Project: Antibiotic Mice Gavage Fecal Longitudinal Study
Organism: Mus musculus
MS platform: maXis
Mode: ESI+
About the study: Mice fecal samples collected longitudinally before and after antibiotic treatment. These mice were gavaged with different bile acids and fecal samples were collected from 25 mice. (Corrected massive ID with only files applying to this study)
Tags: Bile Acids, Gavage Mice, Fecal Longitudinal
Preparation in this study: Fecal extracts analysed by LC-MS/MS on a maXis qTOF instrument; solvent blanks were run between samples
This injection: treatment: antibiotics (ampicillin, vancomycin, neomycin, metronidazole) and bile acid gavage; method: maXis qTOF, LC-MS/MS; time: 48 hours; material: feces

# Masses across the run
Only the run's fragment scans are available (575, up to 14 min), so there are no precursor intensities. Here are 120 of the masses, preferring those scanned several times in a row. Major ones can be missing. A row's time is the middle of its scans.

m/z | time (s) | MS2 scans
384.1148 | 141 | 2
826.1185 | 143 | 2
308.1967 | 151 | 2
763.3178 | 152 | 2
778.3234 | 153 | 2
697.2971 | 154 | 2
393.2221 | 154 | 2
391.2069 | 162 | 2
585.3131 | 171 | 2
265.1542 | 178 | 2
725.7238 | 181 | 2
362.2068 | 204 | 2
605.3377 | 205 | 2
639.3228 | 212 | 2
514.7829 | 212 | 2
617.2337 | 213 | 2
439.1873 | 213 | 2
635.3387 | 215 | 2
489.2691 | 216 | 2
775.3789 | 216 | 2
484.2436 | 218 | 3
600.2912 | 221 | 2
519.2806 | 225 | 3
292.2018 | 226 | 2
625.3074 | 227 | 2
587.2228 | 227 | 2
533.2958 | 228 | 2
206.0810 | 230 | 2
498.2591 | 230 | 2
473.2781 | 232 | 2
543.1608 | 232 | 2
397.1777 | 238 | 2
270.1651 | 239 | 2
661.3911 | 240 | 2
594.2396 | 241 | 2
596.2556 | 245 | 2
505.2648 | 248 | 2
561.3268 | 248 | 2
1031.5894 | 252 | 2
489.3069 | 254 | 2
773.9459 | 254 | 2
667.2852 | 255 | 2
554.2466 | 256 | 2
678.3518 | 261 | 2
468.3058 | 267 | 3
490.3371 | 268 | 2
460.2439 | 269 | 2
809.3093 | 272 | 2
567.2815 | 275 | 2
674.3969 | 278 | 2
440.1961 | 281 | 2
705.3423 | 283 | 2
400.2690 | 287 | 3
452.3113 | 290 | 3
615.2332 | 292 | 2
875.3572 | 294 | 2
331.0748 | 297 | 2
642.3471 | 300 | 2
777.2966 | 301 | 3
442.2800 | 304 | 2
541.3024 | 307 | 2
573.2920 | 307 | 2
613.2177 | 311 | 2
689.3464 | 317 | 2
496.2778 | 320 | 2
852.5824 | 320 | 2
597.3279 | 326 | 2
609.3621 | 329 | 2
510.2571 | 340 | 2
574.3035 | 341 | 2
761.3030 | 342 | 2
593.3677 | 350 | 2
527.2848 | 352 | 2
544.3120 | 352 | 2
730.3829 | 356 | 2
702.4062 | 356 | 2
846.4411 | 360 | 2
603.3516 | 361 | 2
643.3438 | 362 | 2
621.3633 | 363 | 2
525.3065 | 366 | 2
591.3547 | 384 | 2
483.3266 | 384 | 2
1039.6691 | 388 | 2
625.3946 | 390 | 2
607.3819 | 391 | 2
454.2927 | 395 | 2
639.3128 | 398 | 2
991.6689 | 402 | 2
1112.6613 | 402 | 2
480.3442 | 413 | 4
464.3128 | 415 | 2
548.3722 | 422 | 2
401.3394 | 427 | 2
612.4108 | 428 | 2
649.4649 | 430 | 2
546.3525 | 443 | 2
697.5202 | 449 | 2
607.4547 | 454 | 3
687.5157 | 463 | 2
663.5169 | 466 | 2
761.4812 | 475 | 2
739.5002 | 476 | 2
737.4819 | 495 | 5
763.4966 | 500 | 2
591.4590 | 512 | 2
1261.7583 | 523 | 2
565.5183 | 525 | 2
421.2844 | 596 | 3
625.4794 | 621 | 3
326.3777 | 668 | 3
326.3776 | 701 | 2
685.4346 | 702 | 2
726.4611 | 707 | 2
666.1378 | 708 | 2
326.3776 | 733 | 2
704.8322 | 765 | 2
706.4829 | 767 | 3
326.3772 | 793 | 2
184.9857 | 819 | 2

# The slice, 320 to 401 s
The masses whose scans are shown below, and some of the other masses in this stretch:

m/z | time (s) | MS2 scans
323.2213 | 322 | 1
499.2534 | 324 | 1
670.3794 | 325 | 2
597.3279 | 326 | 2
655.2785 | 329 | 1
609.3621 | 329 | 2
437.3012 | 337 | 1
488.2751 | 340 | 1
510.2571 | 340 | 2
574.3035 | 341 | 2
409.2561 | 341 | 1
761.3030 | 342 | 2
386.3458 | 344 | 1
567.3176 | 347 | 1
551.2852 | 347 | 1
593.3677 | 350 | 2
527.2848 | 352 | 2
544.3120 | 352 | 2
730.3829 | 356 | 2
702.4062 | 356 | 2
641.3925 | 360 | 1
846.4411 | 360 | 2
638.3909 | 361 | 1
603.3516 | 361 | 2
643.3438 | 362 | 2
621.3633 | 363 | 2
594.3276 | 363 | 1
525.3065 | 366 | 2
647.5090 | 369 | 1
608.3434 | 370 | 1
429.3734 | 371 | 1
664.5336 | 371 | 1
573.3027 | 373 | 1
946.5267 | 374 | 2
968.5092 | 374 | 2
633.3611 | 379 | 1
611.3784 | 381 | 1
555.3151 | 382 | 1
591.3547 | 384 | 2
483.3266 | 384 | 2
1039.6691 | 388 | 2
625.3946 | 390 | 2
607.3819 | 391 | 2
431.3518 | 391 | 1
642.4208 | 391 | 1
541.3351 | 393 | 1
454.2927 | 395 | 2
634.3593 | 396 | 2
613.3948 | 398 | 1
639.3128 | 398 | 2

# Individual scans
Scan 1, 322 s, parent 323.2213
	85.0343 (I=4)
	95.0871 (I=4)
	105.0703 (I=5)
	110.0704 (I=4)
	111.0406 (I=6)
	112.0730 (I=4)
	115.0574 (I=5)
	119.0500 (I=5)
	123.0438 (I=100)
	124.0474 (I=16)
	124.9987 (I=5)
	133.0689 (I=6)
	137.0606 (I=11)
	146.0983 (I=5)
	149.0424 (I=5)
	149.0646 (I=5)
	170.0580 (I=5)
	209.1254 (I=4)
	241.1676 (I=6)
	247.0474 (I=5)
Composition C19H31O4+; not identified further. This scan alone may not settle the call.
Annotated peaks: 105.0703 C8H9+; 123.0438 C7H7O2+

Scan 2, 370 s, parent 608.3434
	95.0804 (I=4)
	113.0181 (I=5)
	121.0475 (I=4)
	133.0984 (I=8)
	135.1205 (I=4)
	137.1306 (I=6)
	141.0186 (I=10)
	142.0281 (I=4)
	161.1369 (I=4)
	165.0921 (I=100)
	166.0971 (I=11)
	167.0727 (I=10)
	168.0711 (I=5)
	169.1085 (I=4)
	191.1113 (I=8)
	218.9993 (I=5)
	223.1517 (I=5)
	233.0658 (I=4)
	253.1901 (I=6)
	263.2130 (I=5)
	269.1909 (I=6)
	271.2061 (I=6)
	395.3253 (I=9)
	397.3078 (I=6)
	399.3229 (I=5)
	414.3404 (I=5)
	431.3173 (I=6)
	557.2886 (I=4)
Best ion formula, uncertain: C32H50NO10+. The call may need more than this one scan.

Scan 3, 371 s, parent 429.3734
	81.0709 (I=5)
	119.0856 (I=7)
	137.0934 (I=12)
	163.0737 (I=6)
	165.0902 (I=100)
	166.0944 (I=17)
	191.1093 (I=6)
Best ion formula, uncertain: C29H49O2+. This scan alone may not settle the call.
Annotated peaks: 119.0856 C9H11+; 165.0902 C10H13O2+

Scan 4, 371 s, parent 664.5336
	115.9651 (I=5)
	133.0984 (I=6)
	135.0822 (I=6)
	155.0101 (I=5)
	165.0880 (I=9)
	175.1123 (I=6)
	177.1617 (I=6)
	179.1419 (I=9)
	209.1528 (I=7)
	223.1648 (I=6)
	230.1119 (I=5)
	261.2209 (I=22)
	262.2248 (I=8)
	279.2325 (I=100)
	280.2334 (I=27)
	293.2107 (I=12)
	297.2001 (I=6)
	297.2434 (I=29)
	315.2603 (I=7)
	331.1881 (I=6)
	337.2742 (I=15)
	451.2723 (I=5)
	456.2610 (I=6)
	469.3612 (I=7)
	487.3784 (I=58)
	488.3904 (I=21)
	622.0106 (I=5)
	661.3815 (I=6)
Best ion formula, uncertain: C36H74NO9+. Another ion of the same compound would help confirm this.
Annotated peaks: 175.1123 C12H15O+; 179.1419 C12H19O+; 209.1528 C13H21O2+; 261.2209 C18H29O+; 279.2325 C18H31O2+; 293.2107 C18H29O3+; 297.2434 C18H33O3+; 331.1881 C20H27O4+; 337.2742 C21H37O3+

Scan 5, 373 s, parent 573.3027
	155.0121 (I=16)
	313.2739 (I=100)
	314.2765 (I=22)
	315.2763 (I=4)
Tentatively the lipid LPI 16:0 (C25H49O12P, [M+H]+). This scan alone may not settle the call.
Annotated peaks: 313.2739 C19H37O3+

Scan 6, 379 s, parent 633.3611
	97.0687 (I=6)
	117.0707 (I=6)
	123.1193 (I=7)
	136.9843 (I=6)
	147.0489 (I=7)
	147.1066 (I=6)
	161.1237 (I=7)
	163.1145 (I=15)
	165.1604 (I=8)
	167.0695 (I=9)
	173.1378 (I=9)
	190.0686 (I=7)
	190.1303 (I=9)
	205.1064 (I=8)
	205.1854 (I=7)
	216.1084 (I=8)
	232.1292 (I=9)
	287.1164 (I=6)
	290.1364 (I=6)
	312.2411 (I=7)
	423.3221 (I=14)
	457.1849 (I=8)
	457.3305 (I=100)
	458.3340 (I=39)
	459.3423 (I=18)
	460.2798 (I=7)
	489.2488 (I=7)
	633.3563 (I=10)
Best ion formula, uncertain: C33H54NaO10+.
Annotated peaks: 136.9843 C4H2NaO4+; 167.0695 C9H11O3+; 205.1064 C9H17O5+; 423.3221 C27H44NaO2+; 457.3305 C29H45O4+; 459.3423 C27H48NaO4+; 633.3563 precursor

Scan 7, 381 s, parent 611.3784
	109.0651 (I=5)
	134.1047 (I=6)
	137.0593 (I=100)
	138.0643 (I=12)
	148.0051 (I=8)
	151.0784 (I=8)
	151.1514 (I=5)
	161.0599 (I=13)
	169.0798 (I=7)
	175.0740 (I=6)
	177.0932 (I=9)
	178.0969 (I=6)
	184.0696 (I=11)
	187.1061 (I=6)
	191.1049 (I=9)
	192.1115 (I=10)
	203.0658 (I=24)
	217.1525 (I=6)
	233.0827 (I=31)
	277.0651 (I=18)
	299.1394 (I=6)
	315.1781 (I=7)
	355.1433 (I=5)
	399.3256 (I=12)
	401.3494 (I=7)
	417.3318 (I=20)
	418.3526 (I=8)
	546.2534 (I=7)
Best ion formula, uncertain: C33H55O10+. This scan alone may not settle the call.
Annotated peaks: 109.0651 C7H9O+; 137.0593 C8H9O2+; 161.0599 C10H9O2+; 315.1781 C16H27O6+; 399.3256 C27H43O2+

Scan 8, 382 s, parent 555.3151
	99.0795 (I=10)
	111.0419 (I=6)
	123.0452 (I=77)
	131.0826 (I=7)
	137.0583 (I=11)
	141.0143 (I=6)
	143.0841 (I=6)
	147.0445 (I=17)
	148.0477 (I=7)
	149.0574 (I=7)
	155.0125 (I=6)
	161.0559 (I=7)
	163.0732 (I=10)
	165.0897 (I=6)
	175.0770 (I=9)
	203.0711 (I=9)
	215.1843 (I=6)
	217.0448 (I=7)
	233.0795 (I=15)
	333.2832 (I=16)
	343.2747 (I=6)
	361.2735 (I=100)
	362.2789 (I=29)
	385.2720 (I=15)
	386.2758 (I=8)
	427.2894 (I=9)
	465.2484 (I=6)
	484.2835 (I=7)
Best ion formula, uncertain: C29H47O10+. This scan alone may not settle the call.
Annotated peaks: 99.0795 C6H11O+; 147.0445 C9H7O2+; 233.0795 C13H13O4+; 361.2735 C23H37O3+; 385.2720 C25H37O3+; 465.2484 C25H37O8+ (C4H10O2 lost)

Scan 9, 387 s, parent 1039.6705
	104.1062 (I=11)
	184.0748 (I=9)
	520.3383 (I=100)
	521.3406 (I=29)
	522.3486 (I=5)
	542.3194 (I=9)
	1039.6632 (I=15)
Best ion formula, uncertain: C52H101N2O14P2+. Some main peaks are unassigned, so the spectrum may be mixed.

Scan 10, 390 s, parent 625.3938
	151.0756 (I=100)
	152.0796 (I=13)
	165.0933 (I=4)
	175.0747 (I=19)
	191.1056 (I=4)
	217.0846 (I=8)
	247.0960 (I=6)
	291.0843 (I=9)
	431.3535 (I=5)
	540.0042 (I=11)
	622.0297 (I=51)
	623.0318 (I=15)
Likely formula C34H56O10 ([M+H]+, ion C34H57O10+). Likely class: Prenol lipids.
Annotated peaks: 151.0756 C9H11O2+; 175.0747 C11H11O2+; 191.1056 C12H15O2+; 217.0846 C13H13O3+; 247.0960 C14H15O4+; 291.0843 C15H15O6+

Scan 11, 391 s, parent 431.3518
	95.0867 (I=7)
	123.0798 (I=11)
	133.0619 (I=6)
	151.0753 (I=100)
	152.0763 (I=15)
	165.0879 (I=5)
Ranked ion formulas (unconfirmed): C28H47O3+ 0.50. Assuming C28H47O3+: assigned product ions: 151.0753 C9H11O2+, 123.0798 C8H11O+.

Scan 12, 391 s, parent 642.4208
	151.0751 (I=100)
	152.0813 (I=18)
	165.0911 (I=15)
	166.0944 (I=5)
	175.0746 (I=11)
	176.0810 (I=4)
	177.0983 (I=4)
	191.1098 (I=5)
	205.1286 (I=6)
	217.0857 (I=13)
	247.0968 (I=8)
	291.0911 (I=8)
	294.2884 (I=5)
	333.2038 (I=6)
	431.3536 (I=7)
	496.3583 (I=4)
Comes out with scan 10, and the two masses fit one molecule, C34H56O10, as [M+H]+ there and [M+NH4]+ here. That would make the ion C34H60NO10+.
Annotated peaks: 151.0751 C9H11O2+; 165.0911 C10H13O2+; 175.0746 C11H11O2+; 217.0857 C13H13O3+; 247.0968 C14H15O4+; 333.2038 C20H29O4+

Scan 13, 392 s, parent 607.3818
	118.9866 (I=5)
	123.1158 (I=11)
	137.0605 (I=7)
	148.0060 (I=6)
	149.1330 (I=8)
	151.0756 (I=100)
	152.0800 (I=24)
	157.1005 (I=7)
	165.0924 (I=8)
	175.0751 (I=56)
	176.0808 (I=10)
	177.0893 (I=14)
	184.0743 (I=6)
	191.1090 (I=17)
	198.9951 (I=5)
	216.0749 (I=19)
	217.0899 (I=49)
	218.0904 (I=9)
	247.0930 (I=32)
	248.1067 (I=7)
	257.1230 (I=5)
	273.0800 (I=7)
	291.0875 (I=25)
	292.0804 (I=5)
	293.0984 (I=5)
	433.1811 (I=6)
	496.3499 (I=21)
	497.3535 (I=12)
Comes out with scan 10, and the two masses fit one molecule, C34H56O10, as [M+H]+ there and [M+H-H2O]+ here. That would make the ion C34H55O9+.

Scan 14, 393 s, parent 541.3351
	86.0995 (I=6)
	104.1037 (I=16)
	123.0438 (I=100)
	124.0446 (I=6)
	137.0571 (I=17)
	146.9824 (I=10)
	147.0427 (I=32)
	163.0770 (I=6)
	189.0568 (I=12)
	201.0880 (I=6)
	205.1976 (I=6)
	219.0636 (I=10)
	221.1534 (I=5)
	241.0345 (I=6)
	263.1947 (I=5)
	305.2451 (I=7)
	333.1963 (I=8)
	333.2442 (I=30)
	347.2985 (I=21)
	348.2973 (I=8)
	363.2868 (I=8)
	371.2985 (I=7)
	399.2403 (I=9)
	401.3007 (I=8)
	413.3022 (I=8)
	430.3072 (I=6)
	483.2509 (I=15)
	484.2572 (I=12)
Best ion formula, uncertain: C29H49O9+. This scan alone may not settle the call.

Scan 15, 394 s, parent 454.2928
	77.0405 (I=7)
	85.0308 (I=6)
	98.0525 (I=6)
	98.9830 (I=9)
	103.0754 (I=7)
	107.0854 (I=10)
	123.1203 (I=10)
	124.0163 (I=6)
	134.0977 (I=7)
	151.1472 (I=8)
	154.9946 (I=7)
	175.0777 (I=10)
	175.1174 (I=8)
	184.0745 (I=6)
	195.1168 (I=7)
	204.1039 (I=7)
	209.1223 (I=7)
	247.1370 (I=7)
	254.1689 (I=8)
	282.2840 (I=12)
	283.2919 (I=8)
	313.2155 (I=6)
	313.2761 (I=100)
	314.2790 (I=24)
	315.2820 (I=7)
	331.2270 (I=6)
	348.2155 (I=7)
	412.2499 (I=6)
Composition C21H45NO7P+; not identified further.

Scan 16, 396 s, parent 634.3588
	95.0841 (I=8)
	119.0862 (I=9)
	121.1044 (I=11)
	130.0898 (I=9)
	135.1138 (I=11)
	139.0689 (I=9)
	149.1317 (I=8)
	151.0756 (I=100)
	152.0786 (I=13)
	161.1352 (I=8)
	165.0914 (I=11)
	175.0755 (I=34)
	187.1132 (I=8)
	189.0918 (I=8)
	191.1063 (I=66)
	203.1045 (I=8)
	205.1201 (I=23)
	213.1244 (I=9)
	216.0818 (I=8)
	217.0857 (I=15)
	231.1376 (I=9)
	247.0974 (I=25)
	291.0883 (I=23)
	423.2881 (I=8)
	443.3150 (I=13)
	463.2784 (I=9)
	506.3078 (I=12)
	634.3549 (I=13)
Best ion formula, uncertain: C34H52NO10+.
Annotated peaks: 119.0862 C9H11+; 149.1317 C11H17+; 151.0756 C9H11O2+; 165.0914 C10H13O2+; 175.0755 C11H11O2+; 191.1063 C12H15O2+; 217.0857 C13H13O3+; 231.1376 C15H19O2+; 247.0974 C17H13NO+•; 291.0883 C18H13NO3+•; 423.2881 C28H39O3+; 443.3150 C28H43O4+; 634.3549 precursor

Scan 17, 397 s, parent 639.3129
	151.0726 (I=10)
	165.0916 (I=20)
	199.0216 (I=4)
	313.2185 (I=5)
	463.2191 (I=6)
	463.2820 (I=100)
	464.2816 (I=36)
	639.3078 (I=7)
Best ion formula, uncertain: C34H48NaO10+.
Annotated peaks: 151.0726 C7H12NaO2+; 165.0916 C10H13O2+; 199.0216 C6H8NaO6+; 463.2820 C28H40NaO4+; 639.3078 precursor

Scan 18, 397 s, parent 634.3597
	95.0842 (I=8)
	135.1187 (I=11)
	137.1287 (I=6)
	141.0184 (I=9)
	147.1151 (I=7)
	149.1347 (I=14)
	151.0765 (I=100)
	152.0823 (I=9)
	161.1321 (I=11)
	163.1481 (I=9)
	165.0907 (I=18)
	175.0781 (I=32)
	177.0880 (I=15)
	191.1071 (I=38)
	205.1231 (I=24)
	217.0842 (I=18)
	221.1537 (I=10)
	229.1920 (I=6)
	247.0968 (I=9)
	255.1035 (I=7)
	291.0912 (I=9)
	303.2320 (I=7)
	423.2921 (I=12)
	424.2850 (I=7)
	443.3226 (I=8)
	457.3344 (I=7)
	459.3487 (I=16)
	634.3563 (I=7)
Best ion formula, uncertain: C34H52NO10+. This scan alone may not settle the call.

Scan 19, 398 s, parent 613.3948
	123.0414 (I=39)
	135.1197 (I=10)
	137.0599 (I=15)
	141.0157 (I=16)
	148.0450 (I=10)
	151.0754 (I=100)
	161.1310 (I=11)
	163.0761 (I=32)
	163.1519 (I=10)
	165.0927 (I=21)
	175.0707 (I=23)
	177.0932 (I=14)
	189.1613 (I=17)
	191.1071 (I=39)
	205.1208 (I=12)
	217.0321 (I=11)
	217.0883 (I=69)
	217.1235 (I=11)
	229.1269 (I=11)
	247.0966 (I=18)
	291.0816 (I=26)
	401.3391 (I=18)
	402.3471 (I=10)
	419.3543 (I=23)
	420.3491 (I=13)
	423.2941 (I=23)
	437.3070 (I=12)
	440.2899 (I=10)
Fragments with one fitting formula: 137.0599 C8H9O2+.

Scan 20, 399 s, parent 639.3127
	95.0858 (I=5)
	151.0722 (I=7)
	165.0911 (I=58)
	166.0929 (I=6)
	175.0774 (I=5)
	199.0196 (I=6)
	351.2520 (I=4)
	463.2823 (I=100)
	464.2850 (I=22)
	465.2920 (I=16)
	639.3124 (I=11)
Best ion formula, uncertain: C34H48NaO10+.
Annotated peaks: 95.0858 C7H11+; 151.0722 C7H12NaO2+; 165.0911 C10H13O2+; 351.2520 C21H35O4+; 639.3124 precursor

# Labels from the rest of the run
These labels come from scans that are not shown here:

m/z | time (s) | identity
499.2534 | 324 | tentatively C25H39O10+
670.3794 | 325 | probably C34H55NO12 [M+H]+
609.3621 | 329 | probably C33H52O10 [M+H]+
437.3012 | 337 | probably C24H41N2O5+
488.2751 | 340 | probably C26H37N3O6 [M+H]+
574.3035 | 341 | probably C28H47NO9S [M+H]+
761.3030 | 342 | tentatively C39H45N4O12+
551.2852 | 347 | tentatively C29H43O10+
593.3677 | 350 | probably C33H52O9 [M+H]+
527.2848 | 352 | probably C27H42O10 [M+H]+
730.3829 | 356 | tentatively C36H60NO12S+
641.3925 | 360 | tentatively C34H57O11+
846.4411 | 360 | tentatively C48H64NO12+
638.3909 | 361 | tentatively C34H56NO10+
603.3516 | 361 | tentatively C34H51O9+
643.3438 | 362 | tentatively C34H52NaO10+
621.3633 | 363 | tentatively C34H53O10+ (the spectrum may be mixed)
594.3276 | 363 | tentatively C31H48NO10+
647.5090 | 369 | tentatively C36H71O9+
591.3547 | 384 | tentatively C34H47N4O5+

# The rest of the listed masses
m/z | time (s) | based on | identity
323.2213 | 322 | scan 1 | probably C19H31O4+
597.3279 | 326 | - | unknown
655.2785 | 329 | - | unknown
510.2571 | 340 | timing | probably [M+Na]+ of the molecule that gives 488.2751 (C26H37N3O6)
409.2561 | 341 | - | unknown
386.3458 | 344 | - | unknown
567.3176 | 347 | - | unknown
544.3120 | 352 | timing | probably [M+NH4]+ of the molecule that gives 527.2848 (C27H42O10)
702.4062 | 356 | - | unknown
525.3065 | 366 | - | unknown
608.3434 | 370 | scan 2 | tentatively C32H50NO10+
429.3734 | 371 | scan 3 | tentatively C29H49O2+
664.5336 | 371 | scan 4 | tentatively C36H74NO9+
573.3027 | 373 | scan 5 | tentatively LPI 16:0, C25H49O12P [M+H]+
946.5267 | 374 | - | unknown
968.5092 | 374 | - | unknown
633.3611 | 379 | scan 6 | tentatively C33H54NaO10+
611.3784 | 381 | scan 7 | tentatively C33H55O10+
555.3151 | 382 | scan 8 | tentatively C29H47O10+
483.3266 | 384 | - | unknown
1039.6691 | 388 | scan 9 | tentatively C52H101N2O14P2+ (the spectrum may be mixed)
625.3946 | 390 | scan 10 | probably C34H56O10 [M+H]+
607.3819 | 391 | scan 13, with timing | probably [M+H-H2O]+ of the molecule that gives 625.3946 (C34H56O10)
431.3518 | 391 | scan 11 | unknown
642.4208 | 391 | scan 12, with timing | probably [M+NH4]+ of the molecule that gives 625.3946 (C34H56O10)
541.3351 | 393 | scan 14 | tentatively C29H49O9+
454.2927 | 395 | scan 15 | probably C21H45NO7P+
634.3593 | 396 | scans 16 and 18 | tentatively C34H52NO10+
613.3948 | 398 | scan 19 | unknown
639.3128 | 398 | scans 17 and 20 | tentatively C34H48NaO10+

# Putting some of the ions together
- At 340 s, 2 masses probably come from one molecule, C26H37N3O6: 488.2751 [M+H]+ and 510.2571 [M+Na]+.
- At 352 s, 2 masses probably come from one molecule, C27H42O10: 527.2848 [M+H]+ and 544.3120 [M+NH4]+.
- At 390 s, 3 masses probably come from one molecule, C34H56O10: 625.3946 [M+H]+, 642.4208 [M+NH4]+ and 607.3819 [M+H-H2O]+.